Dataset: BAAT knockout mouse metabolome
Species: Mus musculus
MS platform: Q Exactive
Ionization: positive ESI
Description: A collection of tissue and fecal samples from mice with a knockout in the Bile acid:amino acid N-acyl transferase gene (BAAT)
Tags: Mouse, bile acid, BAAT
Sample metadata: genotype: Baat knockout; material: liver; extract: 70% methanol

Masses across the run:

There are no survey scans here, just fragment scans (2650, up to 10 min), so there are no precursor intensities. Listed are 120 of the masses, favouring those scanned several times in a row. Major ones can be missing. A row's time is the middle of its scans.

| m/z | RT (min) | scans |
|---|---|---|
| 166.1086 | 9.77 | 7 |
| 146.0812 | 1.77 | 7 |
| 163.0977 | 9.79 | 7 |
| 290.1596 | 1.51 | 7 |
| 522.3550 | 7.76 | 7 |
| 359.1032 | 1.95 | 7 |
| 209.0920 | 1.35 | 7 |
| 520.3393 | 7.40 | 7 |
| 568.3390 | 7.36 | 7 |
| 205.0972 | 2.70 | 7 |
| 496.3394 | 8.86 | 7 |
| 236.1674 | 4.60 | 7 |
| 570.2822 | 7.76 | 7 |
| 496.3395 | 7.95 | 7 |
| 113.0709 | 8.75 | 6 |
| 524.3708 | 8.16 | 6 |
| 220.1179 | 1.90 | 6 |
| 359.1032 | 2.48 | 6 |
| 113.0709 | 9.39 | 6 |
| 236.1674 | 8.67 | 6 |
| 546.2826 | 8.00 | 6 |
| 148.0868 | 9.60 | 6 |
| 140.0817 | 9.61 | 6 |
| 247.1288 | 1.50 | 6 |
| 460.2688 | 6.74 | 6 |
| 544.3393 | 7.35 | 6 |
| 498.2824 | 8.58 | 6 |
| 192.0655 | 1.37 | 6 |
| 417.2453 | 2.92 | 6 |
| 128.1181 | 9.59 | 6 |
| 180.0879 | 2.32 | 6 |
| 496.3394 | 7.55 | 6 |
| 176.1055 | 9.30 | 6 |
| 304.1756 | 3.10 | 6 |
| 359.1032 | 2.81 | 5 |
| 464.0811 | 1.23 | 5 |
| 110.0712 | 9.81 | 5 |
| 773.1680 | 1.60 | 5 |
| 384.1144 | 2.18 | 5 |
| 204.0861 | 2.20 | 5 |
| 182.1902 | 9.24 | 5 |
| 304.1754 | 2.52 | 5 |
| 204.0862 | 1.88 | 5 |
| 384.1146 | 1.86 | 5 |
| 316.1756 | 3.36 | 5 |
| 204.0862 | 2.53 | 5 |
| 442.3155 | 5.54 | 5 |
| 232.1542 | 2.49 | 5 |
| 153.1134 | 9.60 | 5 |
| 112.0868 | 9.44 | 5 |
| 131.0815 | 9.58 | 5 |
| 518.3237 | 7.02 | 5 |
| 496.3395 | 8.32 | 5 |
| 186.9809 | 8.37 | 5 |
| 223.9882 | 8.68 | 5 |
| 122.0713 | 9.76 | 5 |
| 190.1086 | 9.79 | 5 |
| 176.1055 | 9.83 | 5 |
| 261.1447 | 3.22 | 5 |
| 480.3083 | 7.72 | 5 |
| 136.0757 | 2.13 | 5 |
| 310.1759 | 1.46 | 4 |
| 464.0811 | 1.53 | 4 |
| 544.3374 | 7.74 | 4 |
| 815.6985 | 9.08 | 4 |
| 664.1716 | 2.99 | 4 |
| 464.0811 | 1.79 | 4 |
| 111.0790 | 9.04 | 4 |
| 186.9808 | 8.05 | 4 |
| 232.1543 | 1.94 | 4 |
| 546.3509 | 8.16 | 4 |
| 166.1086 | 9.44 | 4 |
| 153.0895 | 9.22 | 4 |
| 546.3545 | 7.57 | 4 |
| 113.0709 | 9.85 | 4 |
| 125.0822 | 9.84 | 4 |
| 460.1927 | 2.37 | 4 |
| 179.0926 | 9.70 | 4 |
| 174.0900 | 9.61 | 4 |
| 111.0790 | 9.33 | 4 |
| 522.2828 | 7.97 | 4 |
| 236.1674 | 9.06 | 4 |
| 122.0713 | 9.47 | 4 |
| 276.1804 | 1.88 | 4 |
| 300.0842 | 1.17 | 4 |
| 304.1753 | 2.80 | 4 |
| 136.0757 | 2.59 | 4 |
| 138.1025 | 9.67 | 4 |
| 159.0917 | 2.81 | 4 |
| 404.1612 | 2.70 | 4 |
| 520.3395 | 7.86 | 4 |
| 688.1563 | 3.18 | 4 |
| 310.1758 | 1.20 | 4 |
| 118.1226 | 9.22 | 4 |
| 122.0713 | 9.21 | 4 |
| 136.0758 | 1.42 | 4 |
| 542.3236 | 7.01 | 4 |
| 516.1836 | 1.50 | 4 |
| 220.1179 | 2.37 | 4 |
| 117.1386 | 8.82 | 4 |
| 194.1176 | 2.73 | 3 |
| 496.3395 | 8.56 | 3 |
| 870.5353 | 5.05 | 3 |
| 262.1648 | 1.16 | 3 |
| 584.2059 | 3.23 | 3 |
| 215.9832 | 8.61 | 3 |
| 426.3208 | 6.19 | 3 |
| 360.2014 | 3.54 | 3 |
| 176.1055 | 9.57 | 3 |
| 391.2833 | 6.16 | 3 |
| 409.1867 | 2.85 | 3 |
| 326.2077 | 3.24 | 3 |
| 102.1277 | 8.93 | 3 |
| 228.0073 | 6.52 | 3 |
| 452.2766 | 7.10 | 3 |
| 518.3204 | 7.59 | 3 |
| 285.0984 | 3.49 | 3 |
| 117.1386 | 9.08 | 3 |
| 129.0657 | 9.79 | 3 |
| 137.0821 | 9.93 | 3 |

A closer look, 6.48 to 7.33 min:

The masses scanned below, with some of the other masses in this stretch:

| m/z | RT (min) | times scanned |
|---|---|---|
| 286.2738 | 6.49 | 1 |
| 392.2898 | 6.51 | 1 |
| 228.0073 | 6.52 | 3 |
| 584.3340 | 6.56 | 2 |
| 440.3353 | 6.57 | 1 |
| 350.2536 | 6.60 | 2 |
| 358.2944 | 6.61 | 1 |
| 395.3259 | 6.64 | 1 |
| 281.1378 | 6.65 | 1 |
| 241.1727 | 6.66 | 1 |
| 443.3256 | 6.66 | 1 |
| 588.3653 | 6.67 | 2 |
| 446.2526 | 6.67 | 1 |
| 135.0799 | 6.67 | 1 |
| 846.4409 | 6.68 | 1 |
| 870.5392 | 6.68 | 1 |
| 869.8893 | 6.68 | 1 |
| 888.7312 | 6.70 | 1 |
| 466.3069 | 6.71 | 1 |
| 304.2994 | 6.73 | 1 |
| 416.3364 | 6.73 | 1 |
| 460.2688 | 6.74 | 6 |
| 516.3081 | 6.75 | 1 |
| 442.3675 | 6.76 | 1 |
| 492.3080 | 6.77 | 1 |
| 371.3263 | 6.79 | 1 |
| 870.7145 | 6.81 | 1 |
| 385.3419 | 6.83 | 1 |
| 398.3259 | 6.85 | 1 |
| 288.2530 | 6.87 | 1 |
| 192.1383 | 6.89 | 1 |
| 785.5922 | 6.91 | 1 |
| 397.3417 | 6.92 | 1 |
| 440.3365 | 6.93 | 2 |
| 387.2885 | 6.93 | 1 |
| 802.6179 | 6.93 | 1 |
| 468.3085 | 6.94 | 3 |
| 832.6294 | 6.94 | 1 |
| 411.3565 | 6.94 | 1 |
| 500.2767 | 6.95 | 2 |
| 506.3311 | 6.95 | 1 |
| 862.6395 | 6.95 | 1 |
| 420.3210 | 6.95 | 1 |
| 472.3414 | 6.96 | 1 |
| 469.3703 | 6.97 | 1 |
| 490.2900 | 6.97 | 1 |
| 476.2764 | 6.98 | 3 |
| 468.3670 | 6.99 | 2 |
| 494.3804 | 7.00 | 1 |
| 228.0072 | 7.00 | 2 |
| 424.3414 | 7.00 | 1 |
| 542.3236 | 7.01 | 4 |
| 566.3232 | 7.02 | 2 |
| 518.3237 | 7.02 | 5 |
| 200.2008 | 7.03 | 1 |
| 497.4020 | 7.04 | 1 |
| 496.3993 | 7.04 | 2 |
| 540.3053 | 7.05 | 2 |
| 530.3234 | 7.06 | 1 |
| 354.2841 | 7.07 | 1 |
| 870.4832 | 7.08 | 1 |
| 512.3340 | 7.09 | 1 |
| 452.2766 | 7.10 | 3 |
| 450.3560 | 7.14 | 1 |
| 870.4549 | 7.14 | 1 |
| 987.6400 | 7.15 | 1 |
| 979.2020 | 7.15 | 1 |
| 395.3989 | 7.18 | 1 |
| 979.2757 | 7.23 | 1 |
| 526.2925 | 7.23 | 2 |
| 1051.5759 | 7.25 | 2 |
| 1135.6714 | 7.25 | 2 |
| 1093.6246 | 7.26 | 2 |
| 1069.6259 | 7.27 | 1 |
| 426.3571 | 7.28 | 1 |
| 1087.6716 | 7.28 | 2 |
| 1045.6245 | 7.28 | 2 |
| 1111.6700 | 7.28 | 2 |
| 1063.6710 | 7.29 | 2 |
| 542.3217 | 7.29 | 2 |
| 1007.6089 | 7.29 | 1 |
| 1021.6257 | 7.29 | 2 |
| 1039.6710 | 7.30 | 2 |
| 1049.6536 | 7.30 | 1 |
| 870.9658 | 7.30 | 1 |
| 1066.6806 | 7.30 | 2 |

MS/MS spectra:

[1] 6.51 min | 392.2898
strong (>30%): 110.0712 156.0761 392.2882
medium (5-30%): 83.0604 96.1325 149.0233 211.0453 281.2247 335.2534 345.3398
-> C22H38N3O3+; most likely C22H37N3O3 as [M+H]+. No structure assigned. Likely class: Carboxylic acids and derivatives.
Fragment ions:
392.2882: C22H38N3O3+ (precursor)
156.0761: C6H10N3O2+
149.0233: C8H5O3+
110.0712: C5H8N3+
83.0604: C4H7N2+

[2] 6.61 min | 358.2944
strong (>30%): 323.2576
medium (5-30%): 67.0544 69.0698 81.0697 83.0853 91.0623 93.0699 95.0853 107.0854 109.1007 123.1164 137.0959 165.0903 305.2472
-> The ion is C20H40NO4+.
Fragment ions:
323.2576: C20H35O3+ (loss of H2O + NH3)
305.2472: C20H33O2+ (loss of 2 H2O + NH3)
165.0903: C10H13O2+
137.0959: C9H13O+
123.1164: C9H15+
109.1007: C8H13+
107.0854: C8H11+
95.0853: C7H11+
93.0699: C7H9+
83.0853: C6H11+
81.0697: C6H9+
69.0698: C5H9+
67.0544: C5H7+

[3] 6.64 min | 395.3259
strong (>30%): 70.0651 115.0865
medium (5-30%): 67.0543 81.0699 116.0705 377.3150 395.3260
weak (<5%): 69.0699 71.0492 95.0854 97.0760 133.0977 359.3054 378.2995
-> C23H43N2O3+; most likely C23H42N2O3 as [M+H]+. No structure assigned. Likely class: Carboxylic acids and derivatives.
Fragment ions:
395.3260: C23H43N2O3+ (precursor)
377.3150: C23H41N2O2+ (loss of H2O)
116.0705: C5H10NO2+
115.0865: C5H11N2O+
81.0699: C6H9+
70.0651: C4H8N+
67.0543: C5H7+

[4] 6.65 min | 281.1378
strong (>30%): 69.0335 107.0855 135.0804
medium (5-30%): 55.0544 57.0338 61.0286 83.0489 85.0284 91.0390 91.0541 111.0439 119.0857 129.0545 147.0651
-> The ion is C15H21O5+.
Fragment ions:
147.0651: C6H11O4+
135.0804: C9H11O+
129.0545: C6H9O3+
119.0857: C9H11+
111.0439: C6H7O2+
107.0855: C8H11+
91.0541: C7H7+
91.0390: C3H7O3+
85.0284: C4H5O2+
83.0489: C5H7O+
69.0335: C4H5O+
61.0286: C2H5O2+
57.0338: C3H5O+
55.0544: C4H7+
Ranked candidates for C15H22O6 [M+H-H2O]+:
Cc1ccc(C2OC(CO)C(O)C(C(O)CO)O2)cc1C 27%
Cc1ccc(C2OCC(O)C(C(O)C(O)CO)O2)cc1C 9%
Cc1ccc(C2OCC(O)C(C(O)C(O)CO)O2)c(C)c1 7%
other 57%

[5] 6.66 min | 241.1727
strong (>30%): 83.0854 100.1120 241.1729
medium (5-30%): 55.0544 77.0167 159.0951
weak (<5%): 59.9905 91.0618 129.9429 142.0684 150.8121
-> [M+H]+, C13H24N2S, S=C(NC1CCCCC1)NC1CCCCC1, N,N'-Dicyclohexylthiourea [level 2].
Fragment ions:
241.1729: C13H25N2S+ (precursor)
159.0951: C7H15N2S+ from *NC(=S)NC1CCCCC1
142.0684: C7H12NS+ from *C(=S)NC1CCCCC1
100.1120: C6H14N+ from *NC1CCCCC1
83.0854: C6H11+ from *C1CCCCC1
59.9905: CH2NS+
55.0544: C4H7+

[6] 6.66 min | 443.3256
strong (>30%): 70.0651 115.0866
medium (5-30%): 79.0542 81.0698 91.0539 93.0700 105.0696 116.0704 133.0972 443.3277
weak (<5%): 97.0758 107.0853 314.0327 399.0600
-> Level 3: C27H42N2O3 | [M+H]+ | FA 22:6 amide of ornithine or isomer. (N-acyl amide).
Fragment ions:
443.3277: C27H43N2O3+ (precursor)
133.0972: C5H13N2O2+
116.0704: C5H10NO2+
115.0866: C5H11N2O+
107.0853: C8H11+
105.0696: C8H9+
97.0758: C5H9N2+
93.0700: C7H9+
91.0539: C7H7+
81.0698: C6H9+
79.0542: C6H7+
70.0651: C4H8N+

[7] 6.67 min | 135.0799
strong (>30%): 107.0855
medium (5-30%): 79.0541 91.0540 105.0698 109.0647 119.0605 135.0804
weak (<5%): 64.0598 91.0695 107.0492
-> The ion is C9H11O+. Likely class: Benzene and substituted derivatives. Possibly formed in the source.
Fragment ions:
135.0804: C9H11O+ (precursor)
109.0647: C7H9O+ (loss of C2H2)
107.0855: C8H11+ (loss of CO)
107.0492: C7H7O+ (loss of C2H4)
105.0698: C8H9+ (loss of CH2O)
91.0540: C7H7+ (loss of C2H4O)
79.0541: C6H7+ (loss of C3H4O)

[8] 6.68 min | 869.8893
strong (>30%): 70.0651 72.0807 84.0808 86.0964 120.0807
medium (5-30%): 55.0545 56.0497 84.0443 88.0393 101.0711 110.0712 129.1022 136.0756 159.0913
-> Low-mass fragments fit 159.0913 C10H11N2+, 136.0756 C8H10NO+, 110.0712 C5H8N3+, 101.0711 C4H9N2O+, 88.0393 C3H6NO2+, 86.0964 C5H12N+, 84.0808 C5H10N+, 84.0443 C4H6NO+, 72.0807 C4H10N+, 70.0651 C4H8N+, 56.0497 C3H6N+, 55.0545 C4H7+.

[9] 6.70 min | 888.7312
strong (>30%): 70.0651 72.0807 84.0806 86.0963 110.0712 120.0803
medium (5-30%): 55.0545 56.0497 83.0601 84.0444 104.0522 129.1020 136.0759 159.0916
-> Low-mass fragments fit 159.0916 C10H11N2+, 136.0759 C8H10NO+, 110.0712 C5H8N3+, 86.0963 C5H12N+, 84.0806 C5H10N+, 84.0444 C4H6NO+, 83.0601 C4H7N2+, 72.0807 C4H10N+, 70.0651 C4H8N+, 56.0497 C3H6N+, 55.0545 C4H7+.

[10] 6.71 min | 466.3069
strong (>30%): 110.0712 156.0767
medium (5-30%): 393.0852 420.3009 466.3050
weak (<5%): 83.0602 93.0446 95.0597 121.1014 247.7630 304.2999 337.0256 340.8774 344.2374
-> *NC(Cc1ncc[nH]1)C(=O)O with * = one 22:6 acyl chain, C28H39N3O3, [M+H]+ (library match).
Fragment ions:
466.3050: C28H40N3O3+ (precursor)
156.0767: C6H10N3O2+
110.0712: C5H8N3+
95.0597: C5H7N2+
93.0446: C5H5N2+
83.0602: C4H7N2+

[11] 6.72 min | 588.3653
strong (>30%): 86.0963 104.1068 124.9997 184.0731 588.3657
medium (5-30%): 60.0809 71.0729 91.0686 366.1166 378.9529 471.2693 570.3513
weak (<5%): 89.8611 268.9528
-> [M+H]+ of PC 22:3, C30H54NO8P.
Fragment ions:
588.3657: C30H55NO8P+ (precursor)
184.0731: C5H15NO4P+
124.9997: C2H6O4P+
104.1068: C5H14NO+
86.0963: C5H12N+
60.0809: C3H10N+

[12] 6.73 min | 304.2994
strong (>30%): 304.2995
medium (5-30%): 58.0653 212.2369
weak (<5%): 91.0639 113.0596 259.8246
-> Benzododecinium, CCCCCCCCCCCC[N+](C)(C)Cc1ccccc1 or a close isomer (C21H38N, [M]+). Likely class: Benzene and substituted derivatives.
Fragment ions:
304.2995: C21H38N+ (precursor)
212.2369: C14H30N+ (loss of C7H8)
58.0653: C3H8N+

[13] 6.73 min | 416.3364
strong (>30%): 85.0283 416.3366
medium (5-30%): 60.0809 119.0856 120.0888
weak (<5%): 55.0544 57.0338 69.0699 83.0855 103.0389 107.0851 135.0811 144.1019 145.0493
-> Level 3: CAR 16:0;O | C23H45NO5 | [M+H]+. Only the carbons, unsaturation and extra oxygens of the chain are known.
Fragment ions:
416.3366: C23H46NO5+ (precursor)
119.0856: C9H11+
85.0283: C4H5O2+
60.0809: C3H10N+

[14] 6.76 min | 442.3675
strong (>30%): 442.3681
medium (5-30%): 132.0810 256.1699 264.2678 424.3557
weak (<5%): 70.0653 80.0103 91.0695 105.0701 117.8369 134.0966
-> Tentative composition C29H48NO2+.
Fragment ions:
442.3681: C29H48NO2+ (precursor)
424.3557: C29H46NO+ (loss of H2O)
264.2678: C18H34N+
256.1699: C17H22NO+
134.0966: C9H12N+
132.0810: C9H10N+
105.0701: C8H9+
70.0653: C4H8N+

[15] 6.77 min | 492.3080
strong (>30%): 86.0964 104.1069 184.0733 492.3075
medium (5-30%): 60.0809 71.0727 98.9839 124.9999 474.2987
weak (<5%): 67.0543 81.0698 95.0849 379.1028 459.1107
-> LPC 16:2, C24H46NO7P, [M+H]+; lysophosphatidylcholine by its class-specific fragments. The chain is known only by its carbons and double bonds.
Fragment ions:
492.3075: C24H47NO7P+ (precursor)
474.2987: C24H45NO6P+ (loss of H2O)
184.0733: C5H15NO4P+
124.9999: C2H6O4P+
104.1069: C5H14NO+
98.9839: H4O4P+
86.0964: C5H12N+
60.0809: C3H10N+

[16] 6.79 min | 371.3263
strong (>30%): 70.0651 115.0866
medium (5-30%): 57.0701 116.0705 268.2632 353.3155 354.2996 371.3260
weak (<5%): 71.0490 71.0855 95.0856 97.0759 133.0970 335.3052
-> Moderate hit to Ornithine-C16:0, CCCCCCCCCCCCCCCC(=O)NC(CCCN)C(=O)O; C21H42N2O3 as [M+H]+. The formula is firmer than the structure. Chain, branch and double-bond positions are not determined.
Fragment ions:
371.3260: C21H43N2O3+ (precursor)
133.0970: C5H13N2O2+
116.0705: C5H10NO2+
115.0866: C5H11N2O+
97.0759: C5H9N2+
95.0856: C7H11+
71.0855: C5H11+
71.0490: C4H7O+
70.0651: C4H8N+
57.0701: C4H9+

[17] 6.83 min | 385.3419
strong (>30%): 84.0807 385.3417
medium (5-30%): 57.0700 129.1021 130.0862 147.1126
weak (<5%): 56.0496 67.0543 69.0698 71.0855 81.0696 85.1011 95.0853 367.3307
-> Lys-C16:0, C22H44N2O3, [M+H]+, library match (level 2). SMILES CCCCCCCCCCCCCCCC(=O)NC(CCCCN)C(=O)O The spectrum does not separate it from CCCCCCCCCCCCCCCC(=O)NCCCCC(N)C(=O)O. (Organic acids and derivatives / Carboxylic acids and derivatives).
Fragment ions:
385.3417: C22H45N2O3+ (precursor)
367.3307: C22H43N2O2+ (loss of H2O)
147.1126: C6H15N2O2+
130.0862: C6H12NO2+
95.0853: C7H11+
85.1011: C6H13+
84.0807: C5H10N+
81.0696: C6H9+
71.0855: C5H11+
69.0698: C5H9+
67.0543: C5H7+
57.0700: C4H9+
56.0496: C3H6N+

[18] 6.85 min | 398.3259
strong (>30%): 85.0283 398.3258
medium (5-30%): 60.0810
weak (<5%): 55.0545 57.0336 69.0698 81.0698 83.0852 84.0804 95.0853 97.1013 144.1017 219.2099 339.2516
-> Level 3: CAR 16:1 | C23H43NO4 | [M+H]+.
Fragment ions:
398.3258: C23H44NO4+ (precursor)
85.0283: C4H5O2+
60.0810: C3H10N+

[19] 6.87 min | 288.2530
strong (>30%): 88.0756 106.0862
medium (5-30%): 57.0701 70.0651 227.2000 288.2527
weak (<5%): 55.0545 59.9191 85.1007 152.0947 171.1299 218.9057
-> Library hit: Lauryl diethanolamide; C16H33NO3; [M+H]+; CCCCCCCCCCCC(=O)N(CCO)CCO. The spectrum does not place double bonds or branches. Compound class: Lipids and lipid-like molecules / Fatty Acyls.
Fragment ions:
288.2527: C16H34NO3+ (precursor)
227.2000: C14H27O2+ (loss of C2H7NO)
106.0862: C4H12NO2+
88.0756: C4H10NO+
85.1007: C6H13+
70.0651: C4H8N+
57.0701: C4H9+

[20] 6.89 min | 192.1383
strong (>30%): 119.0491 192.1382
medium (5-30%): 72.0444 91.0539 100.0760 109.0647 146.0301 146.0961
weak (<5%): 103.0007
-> Neutral formula C12H17NO ([M+H]+); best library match DEET, SMILES CCN(CC)C(=O)c1cccc(C)c1. Belongs to Benzenoids / Benzene and substituted derivatives.
Fragment ions:
192.1382: C12H18NO+ (precursor)
119.0491: C8H7O+ from *C(=O)c1cccc(C)c1
109.0647: C7H9O+ (loss of C5H9N)
100.0760: C5H10NO+ from *C(=O)N(CC)CC
91.0539: C7H7+ from *c1cccc(C)c1
72.0444: C3H6NO+

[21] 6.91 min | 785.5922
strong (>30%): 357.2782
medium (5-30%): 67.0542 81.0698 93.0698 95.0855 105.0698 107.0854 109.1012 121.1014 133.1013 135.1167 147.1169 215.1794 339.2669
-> The ion is C48H81O8+. Likely class: Steroids and steroid derivatives.
Fragment ions:
357.2782: C24H37O2+
339.2669: C24H35O+
215.1794: C16H23+
147.1169: C11H15+
135.1167: C10H15+
133.1013: C10H13+
121.1014: C9H13+
109.1012: C8H13+
107.0854: C8H11+
105.0698: C8H9+
95.0855: C7H11+
93.0698: C7H9+
81.0698: C6H9+
67.0542: C5H7+

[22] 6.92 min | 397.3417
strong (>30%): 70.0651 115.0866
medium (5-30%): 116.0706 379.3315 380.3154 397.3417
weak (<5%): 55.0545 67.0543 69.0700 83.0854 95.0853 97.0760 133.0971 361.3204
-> C23H45N2O3+; most likely C23H44N2O3 as [M+H]+. No structure assigned. Likely class: Carboxylic acids and derivatives.
Fragment ions:
397.3417: C23H45N2O3+ (precursor)
380.3154: C23H42NO3+ (loss of NH3)
379.3315: C23H43N2O2+ (loss of H2O)
361.3204: C23H41N2O+ (loss of 2 H2O)
116.0706: C5H10NO2+
115.0866: C5H11N2O+
70.0651: C4H8N+
69.0700: C5H9+

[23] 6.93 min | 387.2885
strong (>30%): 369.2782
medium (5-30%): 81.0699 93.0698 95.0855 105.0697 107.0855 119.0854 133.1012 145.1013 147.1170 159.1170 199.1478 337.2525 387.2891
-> The ion is C25H39O3+. Likely class: Steroids and steroid derivatives.
Fragment ions:
387.2891: C25H39O3+ (precursor)
369.2782: C25H37O2+ (loss of H2O)
337.2525: C24H33O+
199.1478: C15H19+
159.1170: C12H15+
147.1170: C11H15+
145.1013: C11H13+
133.1012: C10H13+
119.0854: C9H11+
107.0855: C8H11+
105.0697: C8H9+
95.0855: C7H11+
93.0698: C7H9+
81.0699: C6H9+

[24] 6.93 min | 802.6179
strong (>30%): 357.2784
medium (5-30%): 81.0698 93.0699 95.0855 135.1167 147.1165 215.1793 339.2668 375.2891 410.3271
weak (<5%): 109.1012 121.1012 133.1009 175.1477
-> The ion is C48H84NO8+. Another ion of the same compound would help confirm this.
Fragment ions:
410.3271: C24H44NO4+
375.2891: C24H39O3+
357.2784: C24H37O2+
339.2668: C24H35O+
215.1793: C16H23+
175.1477: C13H19+
147.1165: C11H15+
135.1167: C10H15+
133.1009: C10H13+
121.1012: C9H13+
109.1012: C8H13+
95.0855: C7H11+
93.0699: C7H9+
81.0698: C6H9+

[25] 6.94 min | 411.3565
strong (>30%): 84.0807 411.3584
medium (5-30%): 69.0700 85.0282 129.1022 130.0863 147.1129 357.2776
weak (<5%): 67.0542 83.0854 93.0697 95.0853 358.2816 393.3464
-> C24H47N2O3+; most likely C24H46N2O3 as [M+H]+. No structure assigned. Likely class: Carboxylic acids and derivatives.
Fragment ions:
411.3584: C24H47N2O3+ (precursor)
147.1129: C6H15N2O2+
130.0863: C6H12NO2+
95.0853: C7H11+
85.0282: C4H5O2+
84.0807: C5H10N+
69.0700: C5H9+
67.0542: C5H7+

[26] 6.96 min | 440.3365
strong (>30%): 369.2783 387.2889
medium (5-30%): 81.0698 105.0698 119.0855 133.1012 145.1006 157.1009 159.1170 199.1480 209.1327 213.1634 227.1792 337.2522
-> The ion is C25H46NO5+. Likely class: Steroids and steroid derivatives.
Fragment ions:
387.2889: C25H39O3+ (loss of 2 H2O + NH3)
369.2783: C25H37O2+
337.2522: C24H33O+
227.1792: C17H23+
213.1634: C16H21+
209.1327: C16H17+
199.1480: C15H19+
159.1170: C12H15+
157.1009: C12H13+
145.1006: C11H13+
133.1012: C10H13+
119.0855: C9H11+
105.0698: C8H9+
81.0698: C6H9+

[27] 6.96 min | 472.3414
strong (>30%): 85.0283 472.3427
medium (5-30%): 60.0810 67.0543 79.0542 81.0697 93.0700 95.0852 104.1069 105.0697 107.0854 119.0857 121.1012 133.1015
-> The ion is C29H46NO4+. Likely class: Fatty Acyls.
Fragment ions:
472.3427: C29H46NO4+ (precursor)
133.1015: C10H13+
121.1012: C9H13+
119.0857: C9H11+
107.0854: C8H11+
105.0697: C8H9+
104.1069: C5H14NO+
95.0852: C7H11+
93.0700: C7H9+
85.0283: C4H5O2+
81.0697: C6H9+
79.0542: C6H7+
67.0543: C5H7+
60.0810: C3H10N+

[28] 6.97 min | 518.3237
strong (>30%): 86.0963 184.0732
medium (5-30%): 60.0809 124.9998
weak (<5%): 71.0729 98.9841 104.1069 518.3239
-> Lipid: LPC 18:3 (C26H48NO7P, [M+H]+).
Fragment ions:
518.3239: C26H49NO7P+ (precursor)
184.0732: C5H15NO4P+
124.9998: C2H6O4P+
86.0963: C5H12N+
60.0809: C3H10N+

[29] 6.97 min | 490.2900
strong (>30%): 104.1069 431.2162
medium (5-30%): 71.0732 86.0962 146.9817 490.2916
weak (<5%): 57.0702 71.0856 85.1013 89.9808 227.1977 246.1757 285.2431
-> C22H46NO7P, seen as [M+Na]+: LPC 14:0. Class: lysophosphatidylcholine.
Fragment ions:
490.2916: C22H46NNaO7P+ (precursor)
431.2162: C19H37NaO7P+ (loss of C3H9N)
285.2431: C17H33O3+
146.9817: C2H5NaO4P+
104.1069: C5H14NO+
86.0962: C5H12N+

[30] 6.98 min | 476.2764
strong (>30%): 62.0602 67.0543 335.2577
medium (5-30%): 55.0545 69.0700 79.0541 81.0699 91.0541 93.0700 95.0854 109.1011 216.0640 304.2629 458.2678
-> LPE 18:3, C23H42NO7P, [M+H]+; lysophosphatidylethanolamine by its class-specific fragments.
Fragment ions:
458.2678: C23H41NO6P+ (loss of H2O)
335.2577: C21H35O3+
304.2629: C20H34NO+
216.0640: C5H15NO6P+
109.1011: C8H13+
95.0854: C7H11+
93.0700: C7H9+
91.0541: C7H7+
81.0699: C6H9+
79.0541: C6H7+
69.0700: C5H9+
67.0543: C5H7+
62.0602: C2H8NO+
55.0545: C4H7+

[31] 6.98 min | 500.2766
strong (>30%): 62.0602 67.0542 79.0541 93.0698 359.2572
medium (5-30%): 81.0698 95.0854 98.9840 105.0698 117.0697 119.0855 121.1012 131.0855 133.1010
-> [M+H]+ of LPE 20:5, C25H42NO7P (rule-based lipid annotation).
Fragment ions:
359.2572: C23H35O3+
133.1010: C10H13+
131.0855: C10H11+
121.1012: C9H13+
119.0855: C9H11+
117.0697: C9H9+
105.0698: C8H9+
98.9840: H4O4P+
95.0854: C7H11+
93.0698: C7H9+
81.0698: C6H9+
79.0541: C6H7+
67.0542: C5H7+
62.0602: C2H8NO+

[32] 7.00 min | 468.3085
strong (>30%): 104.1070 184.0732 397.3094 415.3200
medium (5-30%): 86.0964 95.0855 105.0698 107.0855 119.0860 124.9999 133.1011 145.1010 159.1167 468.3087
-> Comes out with scan 29, and the two masses fit one molecule, C22H46NO7P, as [M+Na]+ there and [M+H]+ here. [M+H]+ of LPC 14:0, C22H46NO7P (rule-based lipid annotation).
Fragment ions:
468.3087: C22H47NO7P+ (precursor)
184.0732: C5H15NO4P+
159.1167: C12H15+
145.1010: C11H13+
133.1011: C10H13+
124.9999: C2H6O4P+
119.0860: C9H11+
107.0855: C8H11+
105.0698: C8H9+
104.1070: C5H14NO+
95.0855: C7H11+
86.0964: C5H12N+

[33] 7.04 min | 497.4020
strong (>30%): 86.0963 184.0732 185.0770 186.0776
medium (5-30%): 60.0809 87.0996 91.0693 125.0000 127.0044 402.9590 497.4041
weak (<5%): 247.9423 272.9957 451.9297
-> Low-mass fragments fit 86.0963 C5H12N+, 60.0809 C3H10N+.

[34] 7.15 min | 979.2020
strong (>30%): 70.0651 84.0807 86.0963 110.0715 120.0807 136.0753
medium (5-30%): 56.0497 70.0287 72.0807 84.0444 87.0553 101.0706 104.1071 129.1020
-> Low-mass fragments fit 104.1071 C5H14NO+, 101.0706 C4H9N2O+, 87.0553 C3H7N2O+, 86.0963 C5H12N+, 84.0807 C5H10N+, 84.0444 C4H6NO+, 72.0807 C4H10N+, 70.0651 C4H8N+, 70.0287 C3H4NO+, 56.0497 C3H6N+.

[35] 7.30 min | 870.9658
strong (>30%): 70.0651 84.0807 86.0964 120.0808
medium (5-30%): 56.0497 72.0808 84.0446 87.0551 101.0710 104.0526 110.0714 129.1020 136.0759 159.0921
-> Low-mass fragments fit 159.0921 C10H11N2+, 136.0759 C8H10NO+, 101.0710 C4H9N2O+, 87.0551 C3H7N2O+, 86.0964 C5H12N+, 84.0807 C5H10N+, 84.0446 C4H6NO+, 72.0808 C4H10N+, 70.0651 C4H8N+, 56.0497 C3H6N+.

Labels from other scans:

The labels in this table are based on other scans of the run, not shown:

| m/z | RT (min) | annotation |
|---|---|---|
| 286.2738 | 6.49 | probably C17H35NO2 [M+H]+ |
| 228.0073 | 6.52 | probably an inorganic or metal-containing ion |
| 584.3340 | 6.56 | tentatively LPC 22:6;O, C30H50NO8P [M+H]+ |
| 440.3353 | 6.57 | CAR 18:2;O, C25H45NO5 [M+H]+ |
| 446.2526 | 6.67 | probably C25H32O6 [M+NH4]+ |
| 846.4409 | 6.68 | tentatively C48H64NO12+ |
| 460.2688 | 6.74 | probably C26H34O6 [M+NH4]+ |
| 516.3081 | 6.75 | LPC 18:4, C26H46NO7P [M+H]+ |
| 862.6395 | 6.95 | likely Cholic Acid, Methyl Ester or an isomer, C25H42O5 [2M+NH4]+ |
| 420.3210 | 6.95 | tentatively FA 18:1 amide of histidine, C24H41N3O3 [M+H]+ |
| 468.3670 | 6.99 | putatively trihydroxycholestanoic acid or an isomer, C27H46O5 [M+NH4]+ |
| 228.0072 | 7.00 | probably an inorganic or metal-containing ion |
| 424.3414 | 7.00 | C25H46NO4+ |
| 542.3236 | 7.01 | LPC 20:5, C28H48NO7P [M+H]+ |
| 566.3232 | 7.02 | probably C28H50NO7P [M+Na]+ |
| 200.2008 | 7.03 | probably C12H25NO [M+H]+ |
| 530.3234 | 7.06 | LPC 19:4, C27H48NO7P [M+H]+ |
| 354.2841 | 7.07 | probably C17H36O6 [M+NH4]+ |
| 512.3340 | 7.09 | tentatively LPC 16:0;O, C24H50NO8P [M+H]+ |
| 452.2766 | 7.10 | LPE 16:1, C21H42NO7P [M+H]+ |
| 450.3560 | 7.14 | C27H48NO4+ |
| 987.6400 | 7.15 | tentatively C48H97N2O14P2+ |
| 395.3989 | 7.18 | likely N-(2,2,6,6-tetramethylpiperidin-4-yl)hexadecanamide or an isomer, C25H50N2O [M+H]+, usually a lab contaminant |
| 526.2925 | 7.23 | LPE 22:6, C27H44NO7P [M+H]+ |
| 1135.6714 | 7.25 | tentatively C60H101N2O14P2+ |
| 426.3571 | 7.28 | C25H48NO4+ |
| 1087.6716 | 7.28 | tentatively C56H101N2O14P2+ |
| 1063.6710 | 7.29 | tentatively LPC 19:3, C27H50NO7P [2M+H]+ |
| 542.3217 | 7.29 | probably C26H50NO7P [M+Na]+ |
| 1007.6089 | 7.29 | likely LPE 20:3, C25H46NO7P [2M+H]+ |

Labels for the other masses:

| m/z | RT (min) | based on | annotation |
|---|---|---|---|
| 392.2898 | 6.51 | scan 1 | probably C22H37N3O3 [M+H]+ |
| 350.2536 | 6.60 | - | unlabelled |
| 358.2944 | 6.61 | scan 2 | C20H40NO4+ |
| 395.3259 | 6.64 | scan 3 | probably C23H42N2O3 [M+H]+ |
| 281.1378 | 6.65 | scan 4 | C15H21O5+ |
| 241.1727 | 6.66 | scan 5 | putatively N,N'-Dicyclohexylthiourea, C13H24N2S [M+H]+, usually a lab contaminant |
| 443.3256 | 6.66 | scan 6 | tentatively FA 22:6 amide of ornithine or an isomer, C27H42N2O3 [M+H]+ |
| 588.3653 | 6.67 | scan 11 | PC 22:3, C30H54NO8P [M+H]+ |
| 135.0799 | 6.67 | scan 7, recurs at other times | C9H11O+ (perhaps background, or a peak's tail) |
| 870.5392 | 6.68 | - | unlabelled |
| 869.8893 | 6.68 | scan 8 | unlabelled |
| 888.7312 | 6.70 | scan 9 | unlabelled |
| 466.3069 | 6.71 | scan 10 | probably C28H39N3O3 [M+H]+ |
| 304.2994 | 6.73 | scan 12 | Benzododecinium or an isomer, C21H38N [M]+, usually a lab contaminant |
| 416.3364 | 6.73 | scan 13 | CAR 16:0;O, C23H45NO5 [M+H]+ |
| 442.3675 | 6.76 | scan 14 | tentatively C29H48NO2+ |
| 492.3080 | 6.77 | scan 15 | LPC 16:2, C24H46NO7P [M+H]+ |
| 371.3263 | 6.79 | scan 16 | tentatively Ornithine-C16:0 or an isomer, C21H42N2O3 [M+H]+ |
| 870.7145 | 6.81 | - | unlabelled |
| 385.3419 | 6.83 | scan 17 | putatively Lys-C16:0 or an isomer, C22H44N2O3 [M+H]+ |
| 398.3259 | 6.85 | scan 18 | CAR 16:1, C23H43NO4 [M+H]+ |
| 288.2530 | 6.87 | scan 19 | putatively Lauryl diethanolamide or an isomer, C16H33NO3 [M+H]+, usually a lab contaminant |
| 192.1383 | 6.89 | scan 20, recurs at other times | putatively DEET, C12H17NO [M+H]+ (perhaps background, or a peak's tail) |
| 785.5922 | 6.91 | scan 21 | C48H81O8+ |
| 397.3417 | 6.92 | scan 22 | probably C23H44N2O3 [M+H]+ |
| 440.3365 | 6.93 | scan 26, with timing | probably [M+NH4]+ of the molecule that gives 862.6395 (likely Cholic Acid, Methyl Ester or an isomer) |
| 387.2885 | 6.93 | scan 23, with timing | probably [M+H-2H2O]+ of the molecule that gives 862.6395 (likely Cholic Acid, Methyl Ester or an isomer) |
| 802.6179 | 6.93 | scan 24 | probably C48H84NO8+ |
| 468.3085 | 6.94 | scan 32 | LPC 14:0, C22H46NO7P [M+H]+ |
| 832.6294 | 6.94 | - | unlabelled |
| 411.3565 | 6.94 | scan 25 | probably C24H46N2O3 [M+H]+ |
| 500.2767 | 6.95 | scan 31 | LPE 20:5, C25H42NO7P [M+H]+ |
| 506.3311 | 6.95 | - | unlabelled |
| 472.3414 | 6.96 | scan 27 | C29H46NO4+ |
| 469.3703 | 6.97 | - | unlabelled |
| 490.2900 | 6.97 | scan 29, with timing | probably [M+Na]+ of the molecule that gives 468.3085 (LPC 14:0) |
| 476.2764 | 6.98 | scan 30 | LPE 18:3, C23H42NO7P [M+H]+ |
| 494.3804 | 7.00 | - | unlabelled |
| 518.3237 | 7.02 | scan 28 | LPC 18:3, C26H48NO7P [M+H]+ |
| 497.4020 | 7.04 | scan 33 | unlabelled |
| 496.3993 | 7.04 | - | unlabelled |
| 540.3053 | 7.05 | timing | probably [M+Na]+ of the molecule that gives 518.3237 (LPC 18:3) |
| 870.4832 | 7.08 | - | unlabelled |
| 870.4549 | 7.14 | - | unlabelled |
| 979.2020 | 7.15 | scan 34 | unlabelled |
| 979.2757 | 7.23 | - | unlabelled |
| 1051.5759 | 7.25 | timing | probably [2M+H]+ of the molecule that gives 526.2925 (LPE 22:6) |
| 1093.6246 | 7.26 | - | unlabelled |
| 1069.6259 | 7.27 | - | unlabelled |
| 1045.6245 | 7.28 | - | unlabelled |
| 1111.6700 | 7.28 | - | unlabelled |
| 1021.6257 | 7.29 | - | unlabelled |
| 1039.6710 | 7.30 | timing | probably [2M+H]+ of the molecule that gives 542.3217 (C26H50NO7P) |
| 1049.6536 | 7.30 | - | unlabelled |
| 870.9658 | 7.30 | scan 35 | unlabelled |
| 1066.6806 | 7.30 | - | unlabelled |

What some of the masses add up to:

- At 6.94 min, 2 masses probably come from one molecule, LPC 14:0 (C22H46NO7P): 468.3085 [M+H]+ and 490.2900 [M+Na]+.
- At 6.95 min, 3 masses probably come from one molecule, likely Cholic Acid, Methyl Ester or an isomer (C25H42O5): 862.6395 [2M+NH4]+, 440.3365 [M+NH4]+ and 387.2885 [M+H-2H2O]+.
- At 7.02 min, 2 masses probably come from one molecule, LPC 18:3 (C26H48NO7P): 518.3237 [M+H]+ and 540.3053 [M+Na]+.
- At 7.23 min, 2 masses probably come from one molecule, LPE 22:6 (C27H44NO7P): 526.2925 [M+H]+ and 1051.5759 [2M+H]+.
- At 7.29 min, 2 masses probably come from one molecule, C26H50NO7P: 542.3217 [M+Na]+ and 1039.6710 [2M+H]+.